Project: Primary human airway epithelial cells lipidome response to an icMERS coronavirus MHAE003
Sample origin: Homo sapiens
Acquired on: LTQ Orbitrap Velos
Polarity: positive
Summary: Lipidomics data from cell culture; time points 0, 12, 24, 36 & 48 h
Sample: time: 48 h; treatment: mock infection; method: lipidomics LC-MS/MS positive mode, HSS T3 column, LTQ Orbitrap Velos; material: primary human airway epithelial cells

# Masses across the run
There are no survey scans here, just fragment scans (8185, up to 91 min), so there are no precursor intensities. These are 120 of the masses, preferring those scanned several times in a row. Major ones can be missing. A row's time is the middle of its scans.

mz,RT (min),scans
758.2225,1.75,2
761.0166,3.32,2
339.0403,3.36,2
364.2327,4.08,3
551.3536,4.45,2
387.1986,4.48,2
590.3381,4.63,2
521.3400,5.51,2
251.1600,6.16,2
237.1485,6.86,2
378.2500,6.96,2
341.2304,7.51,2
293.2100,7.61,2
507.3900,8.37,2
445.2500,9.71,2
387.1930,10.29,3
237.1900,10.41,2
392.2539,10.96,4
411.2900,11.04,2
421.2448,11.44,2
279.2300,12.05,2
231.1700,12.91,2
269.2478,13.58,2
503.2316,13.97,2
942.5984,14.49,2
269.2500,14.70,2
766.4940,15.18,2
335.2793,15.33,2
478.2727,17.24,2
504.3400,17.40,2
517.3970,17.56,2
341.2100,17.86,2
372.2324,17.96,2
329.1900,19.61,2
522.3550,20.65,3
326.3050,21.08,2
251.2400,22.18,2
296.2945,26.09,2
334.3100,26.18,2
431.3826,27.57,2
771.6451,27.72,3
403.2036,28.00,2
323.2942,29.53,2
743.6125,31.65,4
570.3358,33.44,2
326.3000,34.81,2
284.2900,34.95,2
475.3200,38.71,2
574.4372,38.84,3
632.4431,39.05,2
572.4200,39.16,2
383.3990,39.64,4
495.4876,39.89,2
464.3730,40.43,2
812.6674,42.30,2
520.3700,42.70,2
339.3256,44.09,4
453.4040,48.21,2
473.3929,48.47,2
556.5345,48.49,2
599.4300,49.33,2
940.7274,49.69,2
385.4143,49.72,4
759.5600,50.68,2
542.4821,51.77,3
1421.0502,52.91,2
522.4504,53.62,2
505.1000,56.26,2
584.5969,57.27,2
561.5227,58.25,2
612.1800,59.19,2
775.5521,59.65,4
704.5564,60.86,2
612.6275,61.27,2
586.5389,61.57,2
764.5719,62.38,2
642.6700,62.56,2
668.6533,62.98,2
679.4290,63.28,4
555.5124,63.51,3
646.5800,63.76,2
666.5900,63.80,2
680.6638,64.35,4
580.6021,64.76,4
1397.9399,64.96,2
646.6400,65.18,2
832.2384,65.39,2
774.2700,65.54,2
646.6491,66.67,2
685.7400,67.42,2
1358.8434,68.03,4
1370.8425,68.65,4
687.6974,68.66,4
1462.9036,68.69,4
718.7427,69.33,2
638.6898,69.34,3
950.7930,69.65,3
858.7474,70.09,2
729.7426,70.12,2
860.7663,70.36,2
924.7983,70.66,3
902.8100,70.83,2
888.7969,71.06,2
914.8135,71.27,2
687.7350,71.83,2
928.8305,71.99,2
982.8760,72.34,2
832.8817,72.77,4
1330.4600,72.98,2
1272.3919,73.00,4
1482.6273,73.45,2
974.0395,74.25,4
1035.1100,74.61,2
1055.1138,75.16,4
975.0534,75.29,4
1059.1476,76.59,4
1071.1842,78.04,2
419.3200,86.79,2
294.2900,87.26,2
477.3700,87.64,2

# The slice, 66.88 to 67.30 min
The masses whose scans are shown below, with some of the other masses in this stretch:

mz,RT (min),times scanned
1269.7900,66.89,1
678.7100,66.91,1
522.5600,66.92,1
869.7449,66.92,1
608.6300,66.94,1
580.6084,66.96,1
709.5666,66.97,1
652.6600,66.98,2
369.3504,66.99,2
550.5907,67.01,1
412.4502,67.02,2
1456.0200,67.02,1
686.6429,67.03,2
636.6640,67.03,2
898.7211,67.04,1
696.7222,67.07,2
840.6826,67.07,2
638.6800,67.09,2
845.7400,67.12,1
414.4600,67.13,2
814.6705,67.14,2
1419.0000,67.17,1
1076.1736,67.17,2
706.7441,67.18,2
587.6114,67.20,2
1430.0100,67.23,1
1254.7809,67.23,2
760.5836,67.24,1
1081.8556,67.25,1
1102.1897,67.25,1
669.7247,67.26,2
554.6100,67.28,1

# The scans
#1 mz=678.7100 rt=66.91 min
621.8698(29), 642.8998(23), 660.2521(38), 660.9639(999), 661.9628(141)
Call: Reads as inorganic or metal-containing ion. This scan alone may not settle the call. Confidence 0.78.

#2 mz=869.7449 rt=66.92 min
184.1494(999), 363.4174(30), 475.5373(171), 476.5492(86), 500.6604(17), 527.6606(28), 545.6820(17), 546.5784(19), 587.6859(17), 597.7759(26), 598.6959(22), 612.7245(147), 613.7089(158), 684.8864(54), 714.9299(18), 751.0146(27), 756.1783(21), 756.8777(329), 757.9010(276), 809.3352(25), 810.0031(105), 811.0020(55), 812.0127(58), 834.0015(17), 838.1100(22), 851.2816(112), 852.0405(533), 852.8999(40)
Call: Best ion formula, uncertain: C51H102N2O6P+. This scan alone may not settle the call. Much of the strong signal is not assigned to this ion.

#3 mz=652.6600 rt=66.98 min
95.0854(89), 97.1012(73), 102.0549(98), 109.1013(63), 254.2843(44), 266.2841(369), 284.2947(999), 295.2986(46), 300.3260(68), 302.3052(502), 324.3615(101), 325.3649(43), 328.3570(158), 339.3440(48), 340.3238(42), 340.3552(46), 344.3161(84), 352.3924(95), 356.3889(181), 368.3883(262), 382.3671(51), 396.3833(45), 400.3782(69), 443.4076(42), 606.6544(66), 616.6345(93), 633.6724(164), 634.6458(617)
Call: Tentatively the lipid Cer 42:0;O2 (C42H85NO3, [M+H]+). Confidence 0.52.
Fragment ions: m/z 95.0854 C7H11+; m/z 97.1012 C7H13+; m/z 102.0549 C4H8NO2+; m/z 109.1013 C8H13+; m/z 254.2843 C17H36N+; m/z 266.2841 C18H36N+; m/z 284.2947 C18H38NO+; m/z 295.2986 C20H39O+; m/z 300.3260 C19H42NO+; m/z 302.3052 C18H40NO2+; m/z 324.3615 C22H46N+; m/z 328.3570 C21H46NO+; m/z 340.3552 C22H46NO+; m/z 344.3161 C20H42NO3+; m/z 352.3924 C24H50N+; m/z 356.3889 C23H50NO+; m/z 368.3883 C24H50NO+; m/z 382.3671 C24H48NO2+; m/z 396.3833 C25H50NO2+; m/z 400.3782 C24H50NO3+; m/z 606.6544 C41H84NO+ (CH2O2 lost); m/z 634.6458 C42H84NO2+ (H2O lost)

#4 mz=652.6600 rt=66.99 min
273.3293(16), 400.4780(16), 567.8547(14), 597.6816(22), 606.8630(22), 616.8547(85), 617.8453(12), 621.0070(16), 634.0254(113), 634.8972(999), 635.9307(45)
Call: Composition C42H86NO3+; not identified further. This scan alone may not settle the call.

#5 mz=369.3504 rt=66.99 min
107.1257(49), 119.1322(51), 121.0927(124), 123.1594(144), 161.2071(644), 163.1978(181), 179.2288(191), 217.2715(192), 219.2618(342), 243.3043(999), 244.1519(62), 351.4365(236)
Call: Composition C27H45+; not identified further. This scan alone may not settle the call. Much of the strong signal is not assigned to this ion.

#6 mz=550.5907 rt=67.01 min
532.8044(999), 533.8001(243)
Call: Reads as inorganic or metal-containing ion. Confidence 0.80.

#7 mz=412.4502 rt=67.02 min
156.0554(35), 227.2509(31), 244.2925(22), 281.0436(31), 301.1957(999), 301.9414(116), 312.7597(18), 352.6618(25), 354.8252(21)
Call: Composition C27H58NO+; not identified further. This scan alone may not settle the call. Much of the strong signal is not assigned to this ion.

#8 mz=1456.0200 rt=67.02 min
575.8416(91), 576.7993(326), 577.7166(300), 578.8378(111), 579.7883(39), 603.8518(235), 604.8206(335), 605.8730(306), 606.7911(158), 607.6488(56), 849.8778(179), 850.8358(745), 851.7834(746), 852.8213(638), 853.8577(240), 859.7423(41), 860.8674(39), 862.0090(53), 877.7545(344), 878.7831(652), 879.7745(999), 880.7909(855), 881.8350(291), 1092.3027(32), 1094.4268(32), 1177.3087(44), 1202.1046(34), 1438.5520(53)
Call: Best ion formula, uncertain: C81H149O17P2+. This ion alone may not settle the call. Much of the strong signal is not assigned to this ion.

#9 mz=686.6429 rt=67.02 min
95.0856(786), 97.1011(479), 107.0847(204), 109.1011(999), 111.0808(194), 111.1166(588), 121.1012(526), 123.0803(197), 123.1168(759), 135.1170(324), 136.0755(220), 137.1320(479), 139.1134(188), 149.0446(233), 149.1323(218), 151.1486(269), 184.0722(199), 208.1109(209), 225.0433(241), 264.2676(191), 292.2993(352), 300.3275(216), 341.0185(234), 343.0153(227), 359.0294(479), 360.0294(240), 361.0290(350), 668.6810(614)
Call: By mass alone: 151.1486 C11H19+, 149.1323 C11H17+, 137.1320 C10H17+, 135.1170 C10H15+, 123.1168 C9H15+, 121.1012 C9H13+, 111.1166 C8H15+, 111.0808 C7H11O+, 109.1011 C8H13+, 107.0847 C8H11+, 97.1011 C7H13+, 95.0856 C7H11+. No formula scored well. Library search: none.

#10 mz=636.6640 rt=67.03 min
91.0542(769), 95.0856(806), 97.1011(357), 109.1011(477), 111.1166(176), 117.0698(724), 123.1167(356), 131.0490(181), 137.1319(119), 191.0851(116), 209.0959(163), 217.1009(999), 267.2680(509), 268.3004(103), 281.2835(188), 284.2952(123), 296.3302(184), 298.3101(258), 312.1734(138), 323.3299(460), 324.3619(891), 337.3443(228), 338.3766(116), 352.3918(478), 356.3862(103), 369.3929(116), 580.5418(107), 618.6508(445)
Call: Likely formula C42H85NO2 ([M+H]+, ion C42H86NO2+). Confidence 0.80.
Fragment ions: m/z 91.0542 C7H7+; m/z 95.0856 C7H11+; m/z 97.1011 C7H13+; m/z 109.1011 C8H13+; m/z 111.1166 C8H15+; m/z 123.1167 C9H15+; m/z 137.1319 C10H17+; m/z 267.2680 C18H35O+; m/z 268.3004 C18H38N+; m/z 281.2835 C19H37O+; m/z 284.2952 C18H38NO+; m/z 296.3302 C20H42N+; m/z 298.3101 C19H40NO+; m/z 323.3299 C22H43O+; m/z 324.3619 C22H46N+; m/z 337.3443 C23H45O+; m/z 338.3766 C23H48N+; m/z 352.3918 C24H50N+; m/z 356.3862 C23H50NO+; m/z 618.6508 C42H84NO+ (H2O lost)

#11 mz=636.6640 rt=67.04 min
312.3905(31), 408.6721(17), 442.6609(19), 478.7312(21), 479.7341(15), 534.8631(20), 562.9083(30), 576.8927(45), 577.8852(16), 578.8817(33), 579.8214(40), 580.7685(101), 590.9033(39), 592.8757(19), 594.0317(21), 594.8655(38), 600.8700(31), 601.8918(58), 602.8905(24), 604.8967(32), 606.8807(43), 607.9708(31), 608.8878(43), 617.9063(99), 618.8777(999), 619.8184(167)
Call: Composition C42H86NO2+; not identified further. This scan alone may not settle the call.

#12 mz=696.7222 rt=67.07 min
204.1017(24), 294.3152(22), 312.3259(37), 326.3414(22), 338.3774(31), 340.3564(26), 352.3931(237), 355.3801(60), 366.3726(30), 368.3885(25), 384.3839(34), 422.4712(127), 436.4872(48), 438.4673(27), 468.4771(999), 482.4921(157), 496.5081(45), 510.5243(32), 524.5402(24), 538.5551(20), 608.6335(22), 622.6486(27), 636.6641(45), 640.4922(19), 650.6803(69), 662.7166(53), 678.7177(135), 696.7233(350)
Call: Tentative formulas, best first: C45H94NO3+, score 0.49. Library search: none.

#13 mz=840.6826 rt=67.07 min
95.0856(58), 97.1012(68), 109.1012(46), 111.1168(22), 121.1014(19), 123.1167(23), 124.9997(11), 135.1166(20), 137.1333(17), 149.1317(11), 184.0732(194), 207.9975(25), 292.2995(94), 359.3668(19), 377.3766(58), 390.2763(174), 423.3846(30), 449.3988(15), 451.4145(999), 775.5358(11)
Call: Tentatively the lipid PE O-44:3 (C49H94NO7P, [M+H]+). Confidence 0.56.
Fragment ions: m/z 95.0856 C7H11+; m/z 97.1012 C7H13+; m/z 109.1012 C8H13+; m/z 184.0732 C5H15NO4P+; m/z 292.2995 C20H38N+; m/z 377.3766 C26H49O+; m/z 390.2763 C20H41NO4P+; m/z 451.4145 C29H55O3+

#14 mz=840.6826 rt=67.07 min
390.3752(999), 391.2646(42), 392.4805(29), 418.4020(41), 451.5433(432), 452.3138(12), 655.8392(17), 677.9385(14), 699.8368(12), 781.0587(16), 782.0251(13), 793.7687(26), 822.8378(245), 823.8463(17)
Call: Tentatively the lipid PE O-44:3 (C49H94NO7P, [M+H]+). This scan alone may not settle the call. Confidence 0.52.
Fragment ions: m/z 390.3752 C26H48NO+; m/z 391.2646 C27H35O2+; m/z 418.4020 C28H52NO+

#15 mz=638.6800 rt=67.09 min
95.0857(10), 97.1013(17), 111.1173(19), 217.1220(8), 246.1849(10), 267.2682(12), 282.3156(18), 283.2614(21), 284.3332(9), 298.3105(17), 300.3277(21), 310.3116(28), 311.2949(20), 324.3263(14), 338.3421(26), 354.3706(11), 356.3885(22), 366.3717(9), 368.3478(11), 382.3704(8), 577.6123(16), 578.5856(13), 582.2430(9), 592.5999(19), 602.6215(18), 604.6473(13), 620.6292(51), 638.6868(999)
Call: By mass alone: 111.1173 C8H15+, 97.1013 C7H13+, 95.0857 C7H11+. No formula scored well. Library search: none.

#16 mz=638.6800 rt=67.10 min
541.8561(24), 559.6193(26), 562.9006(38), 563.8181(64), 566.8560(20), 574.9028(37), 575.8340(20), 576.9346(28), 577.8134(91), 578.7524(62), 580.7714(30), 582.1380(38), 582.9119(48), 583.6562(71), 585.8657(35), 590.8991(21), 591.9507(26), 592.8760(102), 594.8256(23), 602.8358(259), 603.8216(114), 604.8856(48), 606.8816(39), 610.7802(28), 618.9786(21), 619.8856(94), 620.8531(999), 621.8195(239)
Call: Best ion formula, uncertain: C42H88NO2+. This scan alone may not settle the call.

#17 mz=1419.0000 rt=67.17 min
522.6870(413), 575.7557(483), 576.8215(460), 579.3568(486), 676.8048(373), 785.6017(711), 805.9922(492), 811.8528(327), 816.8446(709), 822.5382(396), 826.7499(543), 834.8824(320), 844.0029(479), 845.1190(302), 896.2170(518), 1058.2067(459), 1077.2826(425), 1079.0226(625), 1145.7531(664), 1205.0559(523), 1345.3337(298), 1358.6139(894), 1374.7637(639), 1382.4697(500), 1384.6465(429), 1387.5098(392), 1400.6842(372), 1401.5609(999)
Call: Best ion formula, uncertain: C77H146NO17P2+. This scan alone may not settle the call. Much of the strong signal is not assigned to this ion.

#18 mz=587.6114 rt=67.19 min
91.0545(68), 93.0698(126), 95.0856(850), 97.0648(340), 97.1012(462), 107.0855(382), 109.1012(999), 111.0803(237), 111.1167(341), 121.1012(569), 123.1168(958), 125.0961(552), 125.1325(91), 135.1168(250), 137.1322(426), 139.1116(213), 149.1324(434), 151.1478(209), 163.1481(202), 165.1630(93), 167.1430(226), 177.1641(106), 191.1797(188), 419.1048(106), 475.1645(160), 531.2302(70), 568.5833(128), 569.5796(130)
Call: Tentative formulas, best first: C41H79O+, score 0.51. Assuming C41H79O+: fragment formulas: 191.1797 C14H23+, 177.1641 C13H21+, 167.1430 C11H19O+, 165.1630 C12H21+, 163.1481 C12H19+, 151.1478 C11H19+, 149.1324 C11H17+, 139.1116 C9H15O+, 137.1322 C10H17+, 135.1168 C10H15+, 125.1325 C9H17+, 125.0961 C8H13O+, 123.1168 C9H15+, 121.1012 C9H13+, 111.1167 C8H15+, 111.0803 C7H11O+, 109.1012 C8H13+, 107.0855 C8H11+, 97.1012 C7H13+, 97.0648 C6H9O+, 95.0856 C7H11+, 93.0698 C7H9+, 91.0545 C7H7+. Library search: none.

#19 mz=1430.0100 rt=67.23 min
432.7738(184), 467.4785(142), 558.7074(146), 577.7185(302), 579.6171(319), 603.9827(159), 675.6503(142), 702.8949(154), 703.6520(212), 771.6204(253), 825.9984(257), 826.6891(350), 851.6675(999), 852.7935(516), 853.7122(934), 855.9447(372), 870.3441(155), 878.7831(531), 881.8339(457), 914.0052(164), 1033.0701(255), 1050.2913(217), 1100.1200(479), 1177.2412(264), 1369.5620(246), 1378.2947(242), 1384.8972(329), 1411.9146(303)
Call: Best ion formula, uncertain: C79H147O17P2+. This ion alone may not settle the call. Much of the strong signal is not assigned to this ion.

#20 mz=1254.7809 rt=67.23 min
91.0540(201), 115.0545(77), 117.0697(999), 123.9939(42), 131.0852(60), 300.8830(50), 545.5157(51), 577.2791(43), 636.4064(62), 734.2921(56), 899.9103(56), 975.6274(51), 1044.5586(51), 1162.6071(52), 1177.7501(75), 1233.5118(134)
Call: By mass alone: 131.0852 C10H11+, 117.0697 C9H9+, 115.0545 C9H7+, 91.0540 C7H7+. No formula scored well. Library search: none.

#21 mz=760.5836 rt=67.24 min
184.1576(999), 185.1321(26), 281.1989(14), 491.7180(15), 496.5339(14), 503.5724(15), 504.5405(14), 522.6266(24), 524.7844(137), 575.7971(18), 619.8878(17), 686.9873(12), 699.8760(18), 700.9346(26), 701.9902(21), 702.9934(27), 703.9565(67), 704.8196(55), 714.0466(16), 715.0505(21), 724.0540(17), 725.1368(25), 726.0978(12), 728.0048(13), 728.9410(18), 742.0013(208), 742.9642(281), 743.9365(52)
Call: Best ion formula, uncertain: C42H83NO8P+. This scan alone may not settle the call. Much of the strong signal is not assigned to this ion.

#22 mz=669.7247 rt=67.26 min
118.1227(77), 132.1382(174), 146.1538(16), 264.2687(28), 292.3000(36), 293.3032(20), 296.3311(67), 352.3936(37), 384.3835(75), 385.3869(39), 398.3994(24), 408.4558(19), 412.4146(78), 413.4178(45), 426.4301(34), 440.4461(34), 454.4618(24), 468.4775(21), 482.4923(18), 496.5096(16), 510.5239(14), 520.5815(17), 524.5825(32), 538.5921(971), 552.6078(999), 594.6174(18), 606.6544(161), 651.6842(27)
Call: Reads as inorganic or metal-containing ion. This scan alone may not settle the call. Confidence 0.78.

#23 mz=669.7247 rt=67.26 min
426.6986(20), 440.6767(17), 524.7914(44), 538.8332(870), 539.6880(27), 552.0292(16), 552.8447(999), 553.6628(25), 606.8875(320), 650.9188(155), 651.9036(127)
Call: Reads as inorganic or metal-containing ion. Confidence 0.80.

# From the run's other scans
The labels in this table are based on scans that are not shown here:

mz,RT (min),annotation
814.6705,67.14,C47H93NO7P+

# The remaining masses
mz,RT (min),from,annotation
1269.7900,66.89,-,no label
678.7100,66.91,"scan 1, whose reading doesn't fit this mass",no label
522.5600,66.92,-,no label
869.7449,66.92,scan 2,tentatively C51H102N2O6P+ (the spectrum may be mixed)
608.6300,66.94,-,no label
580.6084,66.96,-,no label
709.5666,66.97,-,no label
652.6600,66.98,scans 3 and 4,"tentatively Cer 42:0;O2, C42H85NO3 [M+H]+"
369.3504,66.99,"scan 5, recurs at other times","probably C27H45+ (the spectrum may be mixed) (perhaps background, or a peak's tail)"
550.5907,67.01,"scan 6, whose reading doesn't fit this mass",no label
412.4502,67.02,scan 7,probably C27H58NO+ (the spectrum may be mixed)
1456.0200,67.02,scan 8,tentatively C81H149O17P2+ (the spectrum may be mixed)
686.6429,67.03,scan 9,no label
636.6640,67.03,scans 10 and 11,probably C42H85NO2 [M+H]+
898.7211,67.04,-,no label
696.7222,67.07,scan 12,no label
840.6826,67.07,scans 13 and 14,"tentatively PE O-44:3, C49H94NO7P [M+H]+"
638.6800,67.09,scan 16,tentatively C42H88NO2+
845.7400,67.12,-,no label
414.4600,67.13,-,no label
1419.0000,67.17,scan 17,tentatively C77H146NO17P2+ (the spectrum may be mixed)
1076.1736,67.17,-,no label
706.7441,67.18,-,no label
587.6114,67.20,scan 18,no label
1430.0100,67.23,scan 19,tentatively C79H147O17P2+ (the spectrum may be mixed)
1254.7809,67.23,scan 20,no label
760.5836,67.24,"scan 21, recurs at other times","tentatively C42H83NO8P+ (the spectrum may be mixed) (perhaps background, or a peak's tail)"
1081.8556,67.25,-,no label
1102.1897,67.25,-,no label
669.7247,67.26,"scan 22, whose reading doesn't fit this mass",no label
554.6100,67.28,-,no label